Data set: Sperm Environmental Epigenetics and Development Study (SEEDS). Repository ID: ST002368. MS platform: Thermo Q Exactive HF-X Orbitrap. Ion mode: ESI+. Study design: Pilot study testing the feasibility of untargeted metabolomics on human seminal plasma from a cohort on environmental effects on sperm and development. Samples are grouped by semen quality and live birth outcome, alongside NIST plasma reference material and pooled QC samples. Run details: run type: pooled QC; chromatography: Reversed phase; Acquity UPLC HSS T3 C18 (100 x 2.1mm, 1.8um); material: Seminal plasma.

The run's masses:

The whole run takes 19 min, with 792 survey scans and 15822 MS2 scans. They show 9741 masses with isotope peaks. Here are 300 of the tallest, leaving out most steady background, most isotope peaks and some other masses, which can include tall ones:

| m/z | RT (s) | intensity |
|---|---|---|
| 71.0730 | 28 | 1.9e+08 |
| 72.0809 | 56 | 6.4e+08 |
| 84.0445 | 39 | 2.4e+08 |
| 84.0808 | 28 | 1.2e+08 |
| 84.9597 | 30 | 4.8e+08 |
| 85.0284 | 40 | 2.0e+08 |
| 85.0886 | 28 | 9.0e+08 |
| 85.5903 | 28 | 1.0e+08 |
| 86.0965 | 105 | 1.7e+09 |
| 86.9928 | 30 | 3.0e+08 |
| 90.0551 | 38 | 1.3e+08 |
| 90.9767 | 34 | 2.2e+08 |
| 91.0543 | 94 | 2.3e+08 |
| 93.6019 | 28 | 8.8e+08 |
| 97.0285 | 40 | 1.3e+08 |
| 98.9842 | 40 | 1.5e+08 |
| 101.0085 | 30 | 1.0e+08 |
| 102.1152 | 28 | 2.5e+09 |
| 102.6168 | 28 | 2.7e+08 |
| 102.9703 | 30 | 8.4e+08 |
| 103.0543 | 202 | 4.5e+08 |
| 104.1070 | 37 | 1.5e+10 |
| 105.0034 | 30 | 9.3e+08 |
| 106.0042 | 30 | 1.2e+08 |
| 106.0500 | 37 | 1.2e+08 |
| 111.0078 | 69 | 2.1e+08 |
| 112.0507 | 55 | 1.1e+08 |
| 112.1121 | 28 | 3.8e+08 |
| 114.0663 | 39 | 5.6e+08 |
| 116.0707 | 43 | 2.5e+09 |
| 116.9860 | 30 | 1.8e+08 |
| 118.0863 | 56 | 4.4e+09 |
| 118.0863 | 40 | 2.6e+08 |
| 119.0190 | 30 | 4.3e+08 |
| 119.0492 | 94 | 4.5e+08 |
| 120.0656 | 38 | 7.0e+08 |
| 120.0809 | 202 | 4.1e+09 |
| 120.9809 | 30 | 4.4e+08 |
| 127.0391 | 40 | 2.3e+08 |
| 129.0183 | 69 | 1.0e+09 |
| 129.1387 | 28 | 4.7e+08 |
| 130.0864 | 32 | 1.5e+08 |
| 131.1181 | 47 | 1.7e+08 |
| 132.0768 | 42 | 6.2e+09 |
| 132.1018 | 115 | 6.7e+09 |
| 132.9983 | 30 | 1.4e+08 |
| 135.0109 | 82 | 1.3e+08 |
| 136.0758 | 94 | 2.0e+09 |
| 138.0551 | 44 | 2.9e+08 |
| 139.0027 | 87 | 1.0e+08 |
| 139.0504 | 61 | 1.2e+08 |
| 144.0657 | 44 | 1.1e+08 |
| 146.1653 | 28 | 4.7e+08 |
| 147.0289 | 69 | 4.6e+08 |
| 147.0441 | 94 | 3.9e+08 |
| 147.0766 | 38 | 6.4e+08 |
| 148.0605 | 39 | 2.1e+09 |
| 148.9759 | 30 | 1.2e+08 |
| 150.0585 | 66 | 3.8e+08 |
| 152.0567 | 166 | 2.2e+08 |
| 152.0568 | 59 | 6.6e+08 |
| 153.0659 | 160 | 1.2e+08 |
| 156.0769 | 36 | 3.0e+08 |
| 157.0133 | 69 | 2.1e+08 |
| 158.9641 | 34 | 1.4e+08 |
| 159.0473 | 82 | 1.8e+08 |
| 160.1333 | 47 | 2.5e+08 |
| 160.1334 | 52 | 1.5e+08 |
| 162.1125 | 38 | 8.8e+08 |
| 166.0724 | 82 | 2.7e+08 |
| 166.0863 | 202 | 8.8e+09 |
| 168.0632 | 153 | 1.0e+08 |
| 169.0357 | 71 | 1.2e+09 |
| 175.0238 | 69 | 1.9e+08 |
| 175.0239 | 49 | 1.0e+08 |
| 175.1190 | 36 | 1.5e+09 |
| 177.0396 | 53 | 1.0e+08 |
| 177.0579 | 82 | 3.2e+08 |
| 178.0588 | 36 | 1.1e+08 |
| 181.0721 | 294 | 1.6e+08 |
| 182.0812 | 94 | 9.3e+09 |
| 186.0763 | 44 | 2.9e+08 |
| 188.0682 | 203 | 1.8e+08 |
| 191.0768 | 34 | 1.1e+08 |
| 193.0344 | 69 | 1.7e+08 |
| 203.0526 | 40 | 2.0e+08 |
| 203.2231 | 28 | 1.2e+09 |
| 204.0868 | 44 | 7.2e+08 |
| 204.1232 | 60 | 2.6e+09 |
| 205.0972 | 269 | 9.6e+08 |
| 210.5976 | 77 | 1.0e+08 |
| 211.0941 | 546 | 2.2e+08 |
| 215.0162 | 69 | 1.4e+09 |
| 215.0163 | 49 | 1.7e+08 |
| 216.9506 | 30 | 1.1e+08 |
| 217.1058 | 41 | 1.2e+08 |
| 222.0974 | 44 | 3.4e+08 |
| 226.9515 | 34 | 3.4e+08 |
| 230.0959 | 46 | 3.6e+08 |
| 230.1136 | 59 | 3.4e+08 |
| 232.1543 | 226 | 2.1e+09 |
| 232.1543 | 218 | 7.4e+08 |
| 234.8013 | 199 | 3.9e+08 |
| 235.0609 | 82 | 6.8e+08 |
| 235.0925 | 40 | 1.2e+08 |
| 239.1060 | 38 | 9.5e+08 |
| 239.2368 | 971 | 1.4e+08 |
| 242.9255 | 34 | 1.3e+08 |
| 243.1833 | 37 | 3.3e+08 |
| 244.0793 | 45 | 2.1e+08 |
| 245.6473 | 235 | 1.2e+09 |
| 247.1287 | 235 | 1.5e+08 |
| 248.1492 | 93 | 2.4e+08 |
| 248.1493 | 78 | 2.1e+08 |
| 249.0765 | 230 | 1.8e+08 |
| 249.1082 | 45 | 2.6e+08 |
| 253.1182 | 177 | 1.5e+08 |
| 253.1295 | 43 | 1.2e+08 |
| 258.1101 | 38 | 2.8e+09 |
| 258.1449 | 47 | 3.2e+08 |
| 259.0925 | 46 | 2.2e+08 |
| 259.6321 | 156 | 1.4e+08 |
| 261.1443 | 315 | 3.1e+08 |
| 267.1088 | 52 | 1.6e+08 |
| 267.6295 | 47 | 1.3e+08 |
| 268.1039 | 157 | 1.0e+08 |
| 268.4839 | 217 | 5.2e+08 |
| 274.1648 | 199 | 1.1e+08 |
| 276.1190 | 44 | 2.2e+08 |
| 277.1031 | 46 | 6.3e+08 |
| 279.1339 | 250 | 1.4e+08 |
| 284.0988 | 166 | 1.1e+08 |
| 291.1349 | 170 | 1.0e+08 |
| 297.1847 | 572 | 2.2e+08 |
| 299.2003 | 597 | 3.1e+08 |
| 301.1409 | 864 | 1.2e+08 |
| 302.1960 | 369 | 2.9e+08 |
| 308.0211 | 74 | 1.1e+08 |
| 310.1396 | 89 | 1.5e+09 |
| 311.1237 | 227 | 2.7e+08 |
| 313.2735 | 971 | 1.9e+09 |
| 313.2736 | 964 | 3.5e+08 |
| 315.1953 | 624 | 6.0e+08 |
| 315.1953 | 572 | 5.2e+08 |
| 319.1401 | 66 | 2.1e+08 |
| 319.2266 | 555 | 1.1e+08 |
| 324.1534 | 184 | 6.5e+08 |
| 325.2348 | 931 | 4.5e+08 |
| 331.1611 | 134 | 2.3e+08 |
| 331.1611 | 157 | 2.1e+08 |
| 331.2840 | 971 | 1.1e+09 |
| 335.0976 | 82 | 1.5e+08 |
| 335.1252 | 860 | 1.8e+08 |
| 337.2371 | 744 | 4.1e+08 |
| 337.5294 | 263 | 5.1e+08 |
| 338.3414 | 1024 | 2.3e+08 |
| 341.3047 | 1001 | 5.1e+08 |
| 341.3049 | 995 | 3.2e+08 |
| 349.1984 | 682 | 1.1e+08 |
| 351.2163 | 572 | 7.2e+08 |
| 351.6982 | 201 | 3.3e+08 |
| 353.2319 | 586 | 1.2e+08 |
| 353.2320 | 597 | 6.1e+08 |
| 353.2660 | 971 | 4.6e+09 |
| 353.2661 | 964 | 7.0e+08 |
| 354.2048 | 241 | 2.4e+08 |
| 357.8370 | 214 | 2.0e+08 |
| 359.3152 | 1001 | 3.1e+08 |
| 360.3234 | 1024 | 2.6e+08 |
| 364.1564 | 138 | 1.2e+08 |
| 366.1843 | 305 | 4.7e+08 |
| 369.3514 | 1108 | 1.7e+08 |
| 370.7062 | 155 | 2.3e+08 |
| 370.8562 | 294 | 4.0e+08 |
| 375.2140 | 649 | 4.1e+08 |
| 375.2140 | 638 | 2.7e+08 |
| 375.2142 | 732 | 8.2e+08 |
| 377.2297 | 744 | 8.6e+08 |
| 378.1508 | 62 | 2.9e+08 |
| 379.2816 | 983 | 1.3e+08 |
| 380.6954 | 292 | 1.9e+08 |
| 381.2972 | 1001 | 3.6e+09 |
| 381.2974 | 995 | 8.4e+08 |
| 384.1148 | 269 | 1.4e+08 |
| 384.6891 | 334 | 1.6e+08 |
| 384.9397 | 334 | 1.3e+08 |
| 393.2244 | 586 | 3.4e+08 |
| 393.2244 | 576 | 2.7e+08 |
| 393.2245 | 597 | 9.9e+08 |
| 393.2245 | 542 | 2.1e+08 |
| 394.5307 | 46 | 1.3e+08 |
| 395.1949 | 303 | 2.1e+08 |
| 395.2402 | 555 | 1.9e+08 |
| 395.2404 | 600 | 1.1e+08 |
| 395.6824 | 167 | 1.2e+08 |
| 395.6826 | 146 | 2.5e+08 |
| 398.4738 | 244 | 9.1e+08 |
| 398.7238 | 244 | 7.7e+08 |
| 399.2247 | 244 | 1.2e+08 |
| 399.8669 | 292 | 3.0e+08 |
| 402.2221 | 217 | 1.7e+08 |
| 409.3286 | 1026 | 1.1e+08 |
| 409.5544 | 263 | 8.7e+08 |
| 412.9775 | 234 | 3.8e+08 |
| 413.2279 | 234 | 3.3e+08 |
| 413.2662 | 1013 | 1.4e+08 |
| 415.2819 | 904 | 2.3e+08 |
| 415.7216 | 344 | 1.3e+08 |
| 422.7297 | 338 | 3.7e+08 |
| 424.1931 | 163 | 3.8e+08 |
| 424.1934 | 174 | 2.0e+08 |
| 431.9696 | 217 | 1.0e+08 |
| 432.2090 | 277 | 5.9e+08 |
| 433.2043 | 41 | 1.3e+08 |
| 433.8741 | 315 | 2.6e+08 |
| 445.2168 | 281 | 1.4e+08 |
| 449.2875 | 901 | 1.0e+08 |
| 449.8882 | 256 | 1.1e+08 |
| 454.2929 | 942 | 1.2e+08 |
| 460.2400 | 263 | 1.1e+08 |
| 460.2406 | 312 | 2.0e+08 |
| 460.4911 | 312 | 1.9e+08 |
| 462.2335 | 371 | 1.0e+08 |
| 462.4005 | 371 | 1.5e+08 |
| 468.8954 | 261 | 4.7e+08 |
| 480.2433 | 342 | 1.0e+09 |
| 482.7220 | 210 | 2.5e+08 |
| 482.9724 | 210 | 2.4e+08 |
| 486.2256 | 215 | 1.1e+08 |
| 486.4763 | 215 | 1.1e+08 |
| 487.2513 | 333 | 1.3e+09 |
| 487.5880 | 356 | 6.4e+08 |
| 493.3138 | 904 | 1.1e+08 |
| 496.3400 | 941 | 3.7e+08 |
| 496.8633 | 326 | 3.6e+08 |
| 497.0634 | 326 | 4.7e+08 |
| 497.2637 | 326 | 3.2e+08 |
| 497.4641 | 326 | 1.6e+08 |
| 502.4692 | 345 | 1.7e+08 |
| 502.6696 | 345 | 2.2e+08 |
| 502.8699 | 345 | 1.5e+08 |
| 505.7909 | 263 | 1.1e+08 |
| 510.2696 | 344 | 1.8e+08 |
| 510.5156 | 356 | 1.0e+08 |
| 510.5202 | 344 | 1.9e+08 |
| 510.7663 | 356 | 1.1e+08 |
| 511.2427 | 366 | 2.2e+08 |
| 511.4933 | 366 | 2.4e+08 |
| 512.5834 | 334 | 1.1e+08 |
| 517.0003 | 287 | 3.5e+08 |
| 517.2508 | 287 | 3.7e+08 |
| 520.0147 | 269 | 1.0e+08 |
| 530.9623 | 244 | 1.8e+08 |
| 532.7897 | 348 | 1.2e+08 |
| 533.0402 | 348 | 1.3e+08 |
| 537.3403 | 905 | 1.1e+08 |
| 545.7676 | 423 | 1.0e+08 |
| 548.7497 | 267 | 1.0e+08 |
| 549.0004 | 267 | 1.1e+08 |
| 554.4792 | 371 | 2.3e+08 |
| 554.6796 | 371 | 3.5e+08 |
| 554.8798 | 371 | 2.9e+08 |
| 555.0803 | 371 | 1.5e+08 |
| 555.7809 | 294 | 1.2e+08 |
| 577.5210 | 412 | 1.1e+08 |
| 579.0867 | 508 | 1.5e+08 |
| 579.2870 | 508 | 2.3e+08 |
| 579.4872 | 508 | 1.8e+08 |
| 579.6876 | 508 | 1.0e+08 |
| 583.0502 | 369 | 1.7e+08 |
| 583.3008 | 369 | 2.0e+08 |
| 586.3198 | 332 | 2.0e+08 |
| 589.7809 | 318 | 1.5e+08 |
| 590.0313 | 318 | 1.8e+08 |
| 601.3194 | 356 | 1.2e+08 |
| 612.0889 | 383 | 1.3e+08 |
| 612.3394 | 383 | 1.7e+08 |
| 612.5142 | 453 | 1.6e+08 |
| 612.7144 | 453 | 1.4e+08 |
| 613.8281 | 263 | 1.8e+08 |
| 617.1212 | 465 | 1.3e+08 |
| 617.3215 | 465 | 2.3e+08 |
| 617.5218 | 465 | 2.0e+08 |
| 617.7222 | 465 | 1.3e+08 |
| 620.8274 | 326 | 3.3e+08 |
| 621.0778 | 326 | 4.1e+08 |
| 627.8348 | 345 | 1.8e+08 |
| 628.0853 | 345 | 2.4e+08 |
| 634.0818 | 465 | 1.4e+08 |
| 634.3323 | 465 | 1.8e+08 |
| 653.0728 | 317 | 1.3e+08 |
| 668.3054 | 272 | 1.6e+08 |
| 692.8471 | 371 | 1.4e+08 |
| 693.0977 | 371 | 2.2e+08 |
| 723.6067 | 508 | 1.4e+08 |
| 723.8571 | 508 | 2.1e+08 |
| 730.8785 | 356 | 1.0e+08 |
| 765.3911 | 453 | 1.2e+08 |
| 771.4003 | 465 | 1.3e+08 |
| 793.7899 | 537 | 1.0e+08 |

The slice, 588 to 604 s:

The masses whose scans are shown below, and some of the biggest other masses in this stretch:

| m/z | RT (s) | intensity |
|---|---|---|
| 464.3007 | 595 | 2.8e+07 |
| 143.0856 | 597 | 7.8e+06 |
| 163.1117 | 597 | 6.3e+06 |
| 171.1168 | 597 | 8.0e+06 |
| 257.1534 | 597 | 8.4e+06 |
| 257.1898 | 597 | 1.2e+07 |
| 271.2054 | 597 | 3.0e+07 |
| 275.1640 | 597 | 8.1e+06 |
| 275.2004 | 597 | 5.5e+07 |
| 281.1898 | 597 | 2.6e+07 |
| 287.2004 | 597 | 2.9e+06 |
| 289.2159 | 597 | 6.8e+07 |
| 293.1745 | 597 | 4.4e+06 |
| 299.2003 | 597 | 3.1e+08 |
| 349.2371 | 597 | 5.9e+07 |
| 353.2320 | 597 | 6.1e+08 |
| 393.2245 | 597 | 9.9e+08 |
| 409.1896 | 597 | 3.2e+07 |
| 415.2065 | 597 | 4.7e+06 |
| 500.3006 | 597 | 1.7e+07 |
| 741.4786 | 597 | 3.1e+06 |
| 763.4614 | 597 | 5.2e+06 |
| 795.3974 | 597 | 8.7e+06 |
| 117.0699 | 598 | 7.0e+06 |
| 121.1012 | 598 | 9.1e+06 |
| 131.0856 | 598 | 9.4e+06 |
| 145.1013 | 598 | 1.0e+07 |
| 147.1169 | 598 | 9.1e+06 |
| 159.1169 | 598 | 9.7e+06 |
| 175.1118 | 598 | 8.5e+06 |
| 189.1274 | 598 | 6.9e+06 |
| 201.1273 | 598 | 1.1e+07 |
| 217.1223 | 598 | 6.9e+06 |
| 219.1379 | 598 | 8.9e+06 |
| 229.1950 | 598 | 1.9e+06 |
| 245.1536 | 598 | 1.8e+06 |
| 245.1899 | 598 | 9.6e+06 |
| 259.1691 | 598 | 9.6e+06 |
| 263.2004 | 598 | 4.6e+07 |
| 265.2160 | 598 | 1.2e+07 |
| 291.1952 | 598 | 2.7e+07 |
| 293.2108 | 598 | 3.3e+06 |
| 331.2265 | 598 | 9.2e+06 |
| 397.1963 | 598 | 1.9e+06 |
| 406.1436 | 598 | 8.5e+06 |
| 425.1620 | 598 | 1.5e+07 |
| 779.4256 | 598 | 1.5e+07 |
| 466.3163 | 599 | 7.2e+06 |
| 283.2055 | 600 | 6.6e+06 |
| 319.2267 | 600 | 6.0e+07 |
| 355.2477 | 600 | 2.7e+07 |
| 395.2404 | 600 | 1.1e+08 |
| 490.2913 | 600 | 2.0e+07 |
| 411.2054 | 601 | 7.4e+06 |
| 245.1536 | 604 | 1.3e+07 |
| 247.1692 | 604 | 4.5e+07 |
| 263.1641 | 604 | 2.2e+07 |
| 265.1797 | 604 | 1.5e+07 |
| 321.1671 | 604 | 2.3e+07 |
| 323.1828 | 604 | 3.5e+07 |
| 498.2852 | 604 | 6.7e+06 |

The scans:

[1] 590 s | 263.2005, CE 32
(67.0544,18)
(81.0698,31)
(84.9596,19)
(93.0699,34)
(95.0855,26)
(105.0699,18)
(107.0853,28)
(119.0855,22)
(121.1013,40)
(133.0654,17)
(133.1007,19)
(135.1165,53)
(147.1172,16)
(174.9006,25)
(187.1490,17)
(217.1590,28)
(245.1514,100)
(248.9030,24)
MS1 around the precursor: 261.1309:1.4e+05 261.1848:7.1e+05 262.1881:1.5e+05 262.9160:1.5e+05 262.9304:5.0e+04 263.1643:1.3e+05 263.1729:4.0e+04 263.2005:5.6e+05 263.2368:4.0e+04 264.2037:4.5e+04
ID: Neutral losses: C2H6O to 217.1590. Low-mass fragments fit 147.1172 C11H15+, 135.1165 C10H15+, 133.1007 C10H13+, 121.1013 C9H13+, 119.0855 C9H11+, 107.0853 C8H11+, 105.0699 C8H9+, 95.0855 C7H11+, 93.0699 C7H9+, 81.0698 C6H9+, 67.0544 C5H7+. Formula: undetermined. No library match.

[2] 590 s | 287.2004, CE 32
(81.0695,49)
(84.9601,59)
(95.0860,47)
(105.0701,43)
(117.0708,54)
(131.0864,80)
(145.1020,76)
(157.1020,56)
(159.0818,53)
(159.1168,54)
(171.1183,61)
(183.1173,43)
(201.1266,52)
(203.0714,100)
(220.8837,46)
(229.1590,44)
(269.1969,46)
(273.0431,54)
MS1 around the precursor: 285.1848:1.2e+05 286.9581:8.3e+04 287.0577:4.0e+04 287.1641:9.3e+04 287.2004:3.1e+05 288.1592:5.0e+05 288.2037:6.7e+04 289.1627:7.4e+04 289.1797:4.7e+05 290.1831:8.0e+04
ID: Low-mass fragments fit 159.1168 C12H15+, 105.0701 C8H9+, 95.0860 C7H11+, 81.0695 C6H9+. Formula: undetermined. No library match.

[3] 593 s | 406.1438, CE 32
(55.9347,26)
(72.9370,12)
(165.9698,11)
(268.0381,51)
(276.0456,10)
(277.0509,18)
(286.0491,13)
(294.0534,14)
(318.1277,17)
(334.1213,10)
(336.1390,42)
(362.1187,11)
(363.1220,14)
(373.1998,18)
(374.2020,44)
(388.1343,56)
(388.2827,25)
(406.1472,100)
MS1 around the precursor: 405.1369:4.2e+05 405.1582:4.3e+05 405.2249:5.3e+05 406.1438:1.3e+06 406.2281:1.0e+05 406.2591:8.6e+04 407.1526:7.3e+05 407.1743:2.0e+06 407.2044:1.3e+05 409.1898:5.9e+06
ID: Probably not a sample metabolite as such: iron adduct ion, FeC17H33NO4Cl+.

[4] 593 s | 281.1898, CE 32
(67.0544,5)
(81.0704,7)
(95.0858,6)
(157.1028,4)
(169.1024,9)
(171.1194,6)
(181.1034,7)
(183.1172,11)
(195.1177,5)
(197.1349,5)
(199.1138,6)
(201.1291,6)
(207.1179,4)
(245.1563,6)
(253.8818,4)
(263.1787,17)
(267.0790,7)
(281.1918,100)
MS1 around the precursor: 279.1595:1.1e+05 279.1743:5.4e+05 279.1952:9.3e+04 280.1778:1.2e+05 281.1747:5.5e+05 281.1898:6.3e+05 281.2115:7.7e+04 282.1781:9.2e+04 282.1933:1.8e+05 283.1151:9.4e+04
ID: Composition C20H25O+; not identified further. This ion alone may not settle the call.

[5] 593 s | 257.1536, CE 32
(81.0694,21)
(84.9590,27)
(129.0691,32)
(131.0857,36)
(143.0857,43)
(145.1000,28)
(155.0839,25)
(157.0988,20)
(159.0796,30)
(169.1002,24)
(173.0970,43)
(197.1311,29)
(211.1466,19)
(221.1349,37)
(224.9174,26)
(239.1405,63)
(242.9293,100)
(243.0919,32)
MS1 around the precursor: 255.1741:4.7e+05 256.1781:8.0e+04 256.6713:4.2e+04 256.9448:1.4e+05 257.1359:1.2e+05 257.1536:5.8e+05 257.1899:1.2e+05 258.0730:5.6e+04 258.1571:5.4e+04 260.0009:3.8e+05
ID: Low-mass fragments fit 143.0857 C11H11+, 131.0857 C10H11+, 81.0694 C6H9+. Formula: undetermined. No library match.

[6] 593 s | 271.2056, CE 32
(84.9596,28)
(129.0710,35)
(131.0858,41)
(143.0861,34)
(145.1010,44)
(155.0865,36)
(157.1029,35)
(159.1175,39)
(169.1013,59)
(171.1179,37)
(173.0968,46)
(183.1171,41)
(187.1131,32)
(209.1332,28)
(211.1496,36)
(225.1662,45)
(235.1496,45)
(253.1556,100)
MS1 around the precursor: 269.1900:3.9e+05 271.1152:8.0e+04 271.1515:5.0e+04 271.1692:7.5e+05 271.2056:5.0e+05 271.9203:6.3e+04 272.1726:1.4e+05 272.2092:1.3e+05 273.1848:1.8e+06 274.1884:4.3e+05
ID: Composition C19H27O+; not identified further. A better scan would help confirm this. The spectrum may be mixed.
Assigned peaks: 131.0858: C10H11+; 143.0861: C11H11+; 145.1010: C11H13+; 155.0865: C12H11+; 159.1175: C12H15+; 169.1013: C13H13+; 171.1179: C13H15+; 173.0968: C12H13O+ (loss of C7H14); 183.1171: C14H15+ (loss of C5H12O); 209.1332: C16H17+

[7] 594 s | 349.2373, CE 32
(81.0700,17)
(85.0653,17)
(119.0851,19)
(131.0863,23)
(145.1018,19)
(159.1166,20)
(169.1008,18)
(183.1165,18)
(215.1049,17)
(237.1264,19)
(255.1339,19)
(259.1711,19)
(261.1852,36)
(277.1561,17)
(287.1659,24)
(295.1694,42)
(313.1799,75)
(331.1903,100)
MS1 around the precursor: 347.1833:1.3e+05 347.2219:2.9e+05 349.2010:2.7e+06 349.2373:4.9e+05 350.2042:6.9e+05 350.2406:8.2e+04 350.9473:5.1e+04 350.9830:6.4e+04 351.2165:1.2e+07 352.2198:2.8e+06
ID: Ion formula probably C21H33O4+. The spectrum may be mixed.
Assigned peaks: 81.0700: C6H9+; 85.0653: C5H9O+; 119.0851: C9H11+; 131.0863: C10H11+; 145.1018: C11H13+; 159.1166: C12H15+; 169.1008: C13H13+; 183.1165: C14H15+; 261.1852: C17H25O2+ (loss of C4H8O2)

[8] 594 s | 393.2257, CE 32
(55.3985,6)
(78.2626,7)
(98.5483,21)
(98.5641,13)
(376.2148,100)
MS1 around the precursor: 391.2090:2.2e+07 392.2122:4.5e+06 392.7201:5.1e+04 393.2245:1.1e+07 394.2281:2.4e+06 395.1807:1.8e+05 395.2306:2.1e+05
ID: Ion formula probably C20H34NaO6+. A better scan would help confirm this. Some main peaks are unassigned, so the spectrum may be mixed.

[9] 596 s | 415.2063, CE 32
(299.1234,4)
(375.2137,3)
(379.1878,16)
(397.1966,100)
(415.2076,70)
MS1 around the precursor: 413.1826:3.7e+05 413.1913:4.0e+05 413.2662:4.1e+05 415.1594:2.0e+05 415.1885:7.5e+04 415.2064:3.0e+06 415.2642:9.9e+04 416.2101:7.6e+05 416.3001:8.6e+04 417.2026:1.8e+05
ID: Comes out with scan 8, and together they fit one molecule, C20H34O6, as [M+Na]+ there and [M+2Na-H]+ here. Going by this scan only: Neutral losses: H2O to 397.1966. Formula: undetermined. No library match.

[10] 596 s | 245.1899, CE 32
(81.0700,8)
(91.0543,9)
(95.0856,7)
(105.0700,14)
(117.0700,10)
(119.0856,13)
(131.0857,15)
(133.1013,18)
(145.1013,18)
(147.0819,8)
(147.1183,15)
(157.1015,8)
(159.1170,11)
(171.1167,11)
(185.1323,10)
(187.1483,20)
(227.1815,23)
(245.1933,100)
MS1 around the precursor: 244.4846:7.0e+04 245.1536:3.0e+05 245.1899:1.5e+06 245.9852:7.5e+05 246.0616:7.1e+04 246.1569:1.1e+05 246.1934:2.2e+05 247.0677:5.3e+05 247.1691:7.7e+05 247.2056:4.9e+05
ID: Low-mass fragments fit 171.1167 C13H15+, 159.1170 C12H15+, 157.1015 C12H13+, 145.1013 C11H13+, 133.1013 C10H13+, 131.0857 C10H11+, 119.0856 C9H11+, 117.0700 C9H9+, 105.0700 C8H9+, 95.0856 C7H11+, 91.0543 C7H7+, 81.0700 C6H9+. Often a marker: 91.0543 (benzyl or tropylium); isomers are possible. Formula: undetermined. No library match.

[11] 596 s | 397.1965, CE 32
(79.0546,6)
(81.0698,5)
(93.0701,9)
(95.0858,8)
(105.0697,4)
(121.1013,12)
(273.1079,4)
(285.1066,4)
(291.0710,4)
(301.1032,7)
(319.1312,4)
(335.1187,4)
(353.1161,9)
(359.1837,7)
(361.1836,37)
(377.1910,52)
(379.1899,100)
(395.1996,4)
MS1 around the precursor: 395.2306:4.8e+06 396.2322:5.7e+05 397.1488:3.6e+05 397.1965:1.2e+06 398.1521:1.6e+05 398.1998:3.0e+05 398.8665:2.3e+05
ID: Neutral losses: HF to 377.1910. Low-mass fragments fit 121.1013 C9H13+, 95.0858 C7H11+, 93.0701 C7H9+, 81.0698 C6H9+, 79.0546 C6H7+. Formula: undetermined. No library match.

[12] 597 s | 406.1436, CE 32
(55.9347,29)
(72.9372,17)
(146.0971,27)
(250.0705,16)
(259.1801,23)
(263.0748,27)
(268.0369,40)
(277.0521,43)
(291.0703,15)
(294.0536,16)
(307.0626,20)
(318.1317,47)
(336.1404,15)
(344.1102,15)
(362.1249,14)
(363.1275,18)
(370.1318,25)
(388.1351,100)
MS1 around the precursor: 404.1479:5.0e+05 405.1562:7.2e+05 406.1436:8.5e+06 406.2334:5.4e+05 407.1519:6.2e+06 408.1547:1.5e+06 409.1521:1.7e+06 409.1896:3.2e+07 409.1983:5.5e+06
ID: Probably not a sample metabolite as such: iron adduct ion, FeC17H33NO4Cl+. A better scan would help confirm this.

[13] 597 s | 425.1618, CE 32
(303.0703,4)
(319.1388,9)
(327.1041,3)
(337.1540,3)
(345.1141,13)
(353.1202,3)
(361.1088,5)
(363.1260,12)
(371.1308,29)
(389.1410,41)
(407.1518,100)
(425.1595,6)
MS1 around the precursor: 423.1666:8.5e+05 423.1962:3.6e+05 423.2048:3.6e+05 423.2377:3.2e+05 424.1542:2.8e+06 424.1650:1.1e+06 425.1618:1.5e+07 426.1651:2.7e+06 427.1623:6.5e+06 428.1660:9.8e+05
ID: Neutral losses: H2O to 407.1518, 2 H2O to 389.1410, 3 H2O to 371.1308. Formula: undetermined. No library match.

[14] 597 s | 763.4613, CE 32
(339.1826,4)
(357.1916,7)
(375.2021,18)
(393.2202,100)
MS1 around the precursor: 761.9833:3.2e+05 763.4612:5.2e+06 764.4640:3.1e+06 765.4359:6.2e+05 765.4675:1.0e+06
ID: Appears at about the same time as scan 8, and the two masses fit one molecule, C20H34O6, as [M+Na]+ there and [2M+Na]+ here. So this ion is probably C40H68NaO12+.
Assigned peaks: 357.1916: C18H29O7+; 375.2021: C18H31O8+

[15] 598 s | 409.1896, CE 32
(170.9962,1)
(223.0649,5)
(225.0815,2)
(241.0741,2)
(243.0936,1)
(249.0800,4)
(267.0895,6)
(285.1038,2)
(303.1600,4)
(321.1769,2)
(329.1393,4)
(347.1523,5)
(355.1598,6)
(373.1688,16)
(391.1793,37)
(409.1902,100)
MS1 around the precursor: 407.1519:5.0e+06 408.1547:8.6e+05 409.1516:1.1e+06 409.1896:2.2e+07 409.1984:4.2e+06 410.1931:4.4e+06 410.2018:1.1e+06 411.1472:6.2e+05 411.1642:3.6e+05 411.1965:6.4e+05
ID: Likely metal adduct ion.

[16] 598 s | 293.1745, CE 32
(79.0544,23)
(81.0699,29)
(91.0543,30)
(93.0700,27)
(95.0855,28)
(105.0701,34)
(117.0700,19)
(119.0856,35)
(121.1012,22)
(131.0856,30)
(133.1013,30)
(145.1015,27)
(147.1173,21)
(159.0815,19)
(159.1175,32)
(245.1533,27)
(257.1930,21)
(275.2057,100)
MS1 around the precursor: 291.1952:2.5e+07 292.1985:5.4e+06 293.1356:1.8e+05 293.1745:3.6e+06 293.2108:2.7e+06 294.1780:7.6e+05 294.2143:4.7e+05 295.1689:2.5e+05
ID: Composition C17H25O4+; not identified further.
Assigned peaks: 79.0544: C6H7+; 81.0699: C6H9+; 91.0543: C7H7+; 93.0700: C7H9+; 95.0855: C7H11+; 105.0701: C8H9+; 117.0700: C9H9+; 119.0856: C9H11+; 121.1012: C9H13+; 131.0856: C10H11+; 133.1013: C10H13+; 145.1015: C11H13+; 147.1173: C11H15+; 159.0815: C11H11O+; 159.1175: C12H15+; 245.1533: C16H21O2+ (loss of CH4O2)

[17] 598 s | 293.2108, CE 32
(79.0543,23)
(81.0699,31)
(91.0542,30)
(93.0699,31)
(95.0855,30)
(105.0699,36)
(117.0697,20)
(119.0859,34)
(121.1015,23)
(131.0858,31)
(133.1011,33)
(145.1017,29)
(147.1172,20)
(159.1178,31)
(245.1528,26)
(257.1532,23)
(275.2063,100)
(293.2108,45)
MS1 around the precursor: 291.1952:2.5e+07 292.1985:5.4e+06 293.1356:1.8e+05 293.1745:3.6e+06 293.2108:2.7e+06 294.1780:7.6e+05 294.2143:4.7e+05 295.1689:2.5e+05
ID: Likely formula C18H28O3 ([M+H]+, ion C18H29O3+). Class: Fatty Acyls. The spectrum may be mixed.
Assigned peaks: 79.0543: C6H7+; 81.0699: C6H9+; 91.0542: C7H7+; 93.0699: C7H9+; 95.0855: C7H11+; 105.0699: C8H9+; 117.0697: C9H9+; 119.0859: C9H11+; 121.1015: C9H13+; 131.0858: C10H11+; 133.1011: C10H13+; 145.1017: C11H13+; 147.1172: C11H15+; 159.1178: C12H15+; 293.2108: C18H29O3+ precursor

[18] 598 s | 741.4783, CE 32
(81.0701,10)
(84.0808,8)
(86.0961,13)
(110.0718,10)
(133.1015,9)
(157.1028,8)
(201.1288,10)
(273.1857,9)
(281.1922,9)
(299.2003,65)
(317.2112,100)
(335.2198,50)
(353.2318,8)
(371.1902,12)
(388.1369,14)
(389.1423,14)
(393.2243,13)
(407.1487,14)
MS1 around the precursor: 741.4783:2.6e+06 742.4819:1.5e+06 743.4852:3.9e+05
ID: Low-mass fragments fit 133.1015 C10H13+, 86.0961 C5H12N+, 84.0808 C5H10N+, 81.0701 C6H9+. Formula: undetermined. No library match.

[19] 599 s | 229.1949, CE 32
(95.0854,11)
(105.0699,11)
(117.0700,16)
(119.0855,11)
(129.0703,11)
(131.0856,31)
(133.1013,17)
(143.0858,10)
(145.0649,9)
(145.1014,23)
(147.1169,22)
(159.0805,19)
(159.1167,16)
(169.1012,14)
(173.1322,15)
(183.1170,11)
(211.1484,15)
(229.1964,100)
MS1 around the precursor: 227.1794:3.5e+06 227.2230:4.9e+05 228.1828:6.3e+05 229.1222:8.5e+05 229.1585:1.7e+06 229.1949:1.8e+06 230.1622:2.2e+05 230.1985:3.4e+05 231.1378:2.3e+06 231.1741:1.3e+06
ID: Neutral losses: C4H8 to 173.1322. Low-mass fragments fit 173.1322 C13H17+, 159.1167 C12H15+, 147.1169 C11H15+, 145.1014 C11H13+, 143.0858 C11H11+, 133.1013 C10H13+, 131.0856 C10H11+, 129.0703 C10H9+, 119.0855 C9H11+, 117.0700 C9H9+, 105.0699 C8H9+, 95.0854 C7H11+. Formula: undetermined. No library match. The spectrum may be mixed.

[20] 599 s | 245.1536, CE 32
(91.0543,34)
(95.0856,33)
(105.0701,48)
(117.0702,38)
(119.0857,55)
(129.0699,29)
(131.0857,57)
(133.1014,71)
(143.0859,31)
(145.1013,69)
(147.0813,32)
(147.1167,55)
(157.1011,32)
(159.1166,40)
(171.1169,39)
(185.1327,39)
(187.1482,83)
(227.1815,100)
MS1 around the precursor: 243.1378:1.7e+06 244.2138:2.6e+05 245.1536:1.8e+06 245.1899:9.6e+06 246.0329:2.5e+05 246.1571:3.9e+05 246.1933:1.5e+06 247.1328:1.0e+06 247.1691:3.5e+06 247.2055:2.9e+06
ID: Composition C16H21O2+; not identified further. The spectrum may be mixed.
Assigned peaks: 91.0543: C7H7+; 95.0856: C7H11+; 105.0701: C8H9+; 117.0702: C9H9+; 119.0857: C9H11+; 129.0699: C10H9+; 131.0857: C10H11+; 133.1014: C10H13+; 143.0859: C11H11+; 145.1013: C11H13+; 147.0813: C10H11O+ (loss of C6H10O); 147.1167: C11H15+ (loss of C5H6O2); 157.1011: C12H13+ (loss of C4H8O2); 159.1166: C12H15+ (loss of C4H6O2); 171.1169: C13H15+ (loss of C3H6O2); 185.1327: C14H17+ (loss of C2H4O2); 187.1482: C14H19+ (loss of C2H2O2)

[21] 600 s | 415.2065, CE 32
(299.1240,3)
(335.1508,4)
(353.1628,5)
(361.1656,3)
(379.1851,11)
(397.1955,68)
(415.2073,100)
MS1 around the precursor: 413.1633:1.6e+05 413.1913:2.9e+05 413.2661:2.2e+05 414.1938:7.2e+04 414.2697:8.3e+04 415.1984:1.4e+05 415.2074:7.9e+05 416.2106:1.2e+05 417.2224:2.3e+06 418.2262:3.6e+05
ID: Elutes with scan 8, and together they fit one molecule, C20H34O6, as [M+Na]+ there and [M+2Na-H]+ here. Going by this scan only: Neutral losses: H2O to 397.1955, 2 H2O to 379.1851. Formula: undetermined. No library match.

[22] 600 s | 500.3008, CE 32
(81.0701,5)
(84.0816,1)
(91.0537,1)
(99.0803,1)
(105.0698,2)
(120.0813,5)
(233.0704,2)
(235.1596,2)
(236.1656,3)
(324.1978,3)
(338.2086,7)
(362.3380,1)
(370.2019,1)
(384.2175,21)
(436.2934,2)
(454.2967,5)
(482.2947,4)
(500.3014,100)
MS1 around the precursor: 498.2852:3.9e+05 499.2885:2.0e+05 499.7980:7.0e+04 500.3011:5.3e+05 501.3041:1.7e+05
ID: Likely formula C29H41NO6 ([M+H]+, ion C29H42NO6+).
Assigned peaks: 81.0701: C6H9+; 84.0816: C5H10N+; 91.0537: C7H7+; 99.0803: C6H11O+; 105.0698: C8H9+; 120.0813: C8H10N+; 236.1656: C14H22NO2+; 338.2086: C19H30O5+•; 370.2019: C22H28NO4+; 384.2175: C23H30NO4+; 454.2967: C28H40NO4+ (loss of CH2O2); 500.3014: C29H42NO6+ precursor

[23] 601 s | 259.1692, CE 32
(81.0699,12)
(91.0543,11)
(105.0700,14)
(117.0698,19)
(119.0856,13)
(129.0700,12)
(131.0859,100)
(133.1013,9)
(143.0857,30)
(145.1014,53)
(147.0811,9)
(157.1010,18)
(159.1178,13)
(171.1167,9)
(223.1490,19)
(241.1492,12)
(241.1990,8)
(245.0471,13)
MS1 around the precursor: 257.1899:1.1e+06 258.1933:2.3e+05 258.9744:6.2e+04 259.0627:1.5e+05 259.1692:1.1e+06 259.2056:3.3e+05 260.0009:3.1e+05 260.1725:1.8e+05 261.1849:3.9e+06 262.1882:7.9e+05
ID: Neutral losses: 2 H2O to 223.1490. Candidate ion formulas, none certain: C17H23O2+, score 0.91. Assuming C17H23O2+: peaks explained: 223.1490 C17H19+, 171.1167 C13H15+, 159.1178 C12H15+, 157.1010 C12H13+, 147.0811 C10H11O+, 145.1014 C11H13+, 143.0857 C11H11+, 133.1013 C10H13+, 131.0859 C10H11+, 129.0700 C10H9+, 119.0856 C9H11+, 117.0698 C9H9+, 105.0700 C8H9+, 91.0543 C7H7+, 81.0699 C6H9+. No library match.

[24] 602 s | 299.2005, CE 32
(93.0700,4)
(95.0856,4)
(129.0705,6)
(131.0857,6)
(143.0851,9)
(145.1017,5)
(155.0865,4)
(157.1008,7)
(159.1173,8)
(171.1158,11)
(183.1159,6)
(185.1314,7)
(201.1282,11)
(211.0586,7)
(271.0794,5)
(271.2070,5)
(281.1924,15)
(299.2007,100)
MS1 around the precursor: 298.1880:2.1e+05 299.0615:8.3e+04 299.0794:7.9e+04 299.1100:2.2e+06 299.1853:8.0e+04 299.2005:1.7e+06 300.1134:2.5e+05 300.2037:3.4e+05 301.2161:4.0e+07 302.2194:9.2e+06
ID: Composition C20H27O2+; not identified further. The spectrum may be mixed.
Structure candidates for C20H30O4 [M+H-2H2O]+, most likely first: Prostaglandin J2, CCCCCC(O)C=CC1C(=O)C=CC1CC=CCCCC(=O)O: 0.12; something else: 0.88
Assigned peaks: 93.0700: C7H9+; 95.0856: C7H11+; 129.0705: C10H9+; 131.0857: C10H11+; 143.0851: C11H11+; 145.1017: C11H13+; 155.0865: C12H11+; 157.1008: C12H13+; 159.1173: C12H15+; 201.1282: C14H17O+ (loss of C6H10O); 299.2007: C20H27O2+ precursor

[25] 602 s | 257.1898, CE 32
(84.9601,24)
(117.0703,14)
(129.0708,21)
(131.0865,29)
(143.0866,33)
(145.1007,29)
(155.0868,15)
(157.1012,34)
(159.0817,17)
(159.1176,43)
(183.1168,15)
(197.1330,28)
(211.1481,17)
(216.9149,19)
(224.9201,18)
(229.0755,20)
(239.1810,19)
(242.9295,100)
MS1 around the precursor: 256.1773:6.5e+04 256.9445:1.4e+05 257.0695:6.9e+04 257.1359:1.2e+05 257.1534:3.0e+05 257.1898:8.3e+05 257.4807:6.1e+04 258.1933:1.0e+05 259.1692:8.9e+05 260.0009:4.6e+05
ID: Elutes with scan 17, and the two masses fit one molecule, C18H28O3, as [M+H]+ there and [M+H-2H2O]+ here. The ion is then C18H25O+.
Assigned peaks: 117.0703: C9H9+; 129.0708: C10H9+; 131.0865: C10H11+; 143.0866: C11H11+; 145.1007: C11H13+; 157.1012: C12H13+; 159.1176: C12H15+ (loss of C6H10O); 183.1168: C14H15+ (loss of C4H10O); 197.1330: C15H17+ (loss of C3H8O); 211.1481: C16H19+ (loss of C2H6O)

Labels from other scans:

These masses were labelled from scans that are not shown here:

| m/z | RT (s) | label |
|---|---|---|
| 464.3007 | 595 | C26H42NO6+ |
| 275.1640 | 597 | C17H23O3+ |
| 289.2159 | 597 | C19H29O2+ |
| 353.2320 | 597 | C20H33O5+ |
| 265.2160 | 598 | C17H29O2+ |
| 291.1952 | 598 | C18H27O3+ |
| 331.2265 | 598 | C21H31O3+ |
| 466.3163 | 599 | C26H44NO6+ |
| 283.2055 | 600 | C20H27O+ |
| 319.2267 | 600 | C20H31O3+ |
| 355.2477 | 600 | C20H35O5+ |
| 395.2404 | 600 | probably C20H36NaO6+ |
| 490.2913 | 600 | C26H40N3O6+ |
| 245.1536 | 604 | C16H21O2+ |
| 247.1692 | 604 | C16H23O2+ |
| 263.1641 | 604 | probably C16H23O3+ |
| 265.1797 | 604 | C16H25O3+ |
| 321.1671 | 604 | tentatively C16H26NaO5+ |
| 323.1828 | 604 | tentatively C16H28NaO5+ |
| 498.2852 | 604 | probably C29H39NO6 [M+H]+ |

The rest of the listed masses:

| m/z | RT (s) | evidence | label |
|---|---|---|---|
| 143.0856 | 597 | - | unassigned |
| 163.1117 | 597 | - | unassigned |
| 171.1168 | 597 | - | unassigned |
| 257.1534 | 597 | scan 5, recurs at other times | unassigned (perhaps background, or a peak's tail) |
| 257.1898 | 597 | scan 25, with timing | probably [M+H-2H2O]+ of the molecule that gives 293.2108 (C18H28O3) |
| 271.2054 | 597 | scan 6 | probably C19H27O+ (the spectrum may be mixed) |
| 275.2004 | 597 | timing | probably [M+H-H2O]+ of the molecule that gives 293.2108 (C18H28O3) |
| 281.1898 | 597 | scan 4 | probably C20H25O+ |
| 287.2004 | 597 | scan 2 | unassigned |
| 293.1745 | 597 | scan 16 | C17H25O4+ |
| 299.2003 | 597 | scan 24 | C20H27O2+ (the spectrum may be mixed) |
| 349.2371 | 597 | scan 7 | tentatively C21H33O4+ (the spectrum may be mixed) |
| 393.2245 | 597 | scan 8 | tentatively C20H34NaO6+ (the spectrum may be mixed), which with 415.2065 and 763.4614 fits [M+Na]+ of C20H34O6 |
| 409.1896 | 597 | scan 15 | probably a metal adduct ion |
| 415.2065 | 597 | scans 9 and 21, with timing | probably [M+2Na-H]+ of the molecule that gives 393.2245 (tentatively C20H34O6) |
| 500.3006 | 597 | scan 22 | probably C29H41NO6 [M+H]+ |
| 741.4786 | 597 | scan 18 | unassigned |
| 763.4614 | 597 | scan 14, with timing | probably [2M+Na]+ of the molecule that gives 393.2245 (tentatively C20H34O6) |
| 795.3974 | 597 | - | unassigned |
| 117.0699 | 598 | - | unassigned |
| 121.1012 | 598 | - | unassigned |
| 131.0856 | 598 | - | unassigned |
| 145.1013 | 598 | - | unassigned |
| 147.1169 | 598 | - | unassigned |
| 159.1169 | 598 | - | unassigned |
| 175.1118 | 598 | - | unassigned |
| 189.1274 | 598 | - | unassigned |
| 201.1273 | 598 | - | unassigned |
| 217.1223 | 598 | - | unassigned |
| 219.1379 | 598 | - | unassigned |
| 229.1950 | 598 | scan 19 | unassigned |
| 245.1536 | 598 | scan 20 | C16H21O2+ (the spectrum may be mixed) |
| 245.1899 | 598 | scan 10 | unassigned |
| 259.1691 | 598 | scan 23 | unassigned |
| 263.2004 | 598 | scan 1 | unassigned |
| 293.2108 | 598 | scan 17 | probably C18H28O3 [M+H]+ (the spectrum may be mixed) |
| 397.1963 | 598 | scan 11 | unassigned |
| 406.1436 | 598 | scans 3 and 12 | probably an iron adduct ion |
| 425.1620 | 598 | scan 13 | unassigned |
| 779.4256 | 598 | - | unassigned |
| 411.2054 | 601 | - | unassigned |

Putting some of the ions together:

- At 597 s, 3 masses probably come from one molecule, C20H34O6: 393.2245 [M+Na]+, 415.2065 [M+2Na-H]+ and 763.4614 [2M+Na]+.
- At 598 s, 3 masses probably come from one molecule, C18H28O3: 293.2108 [M+H]+, 275.2004 [M+H-H2O]+ and 257.1898 [M+H-2H2O]+.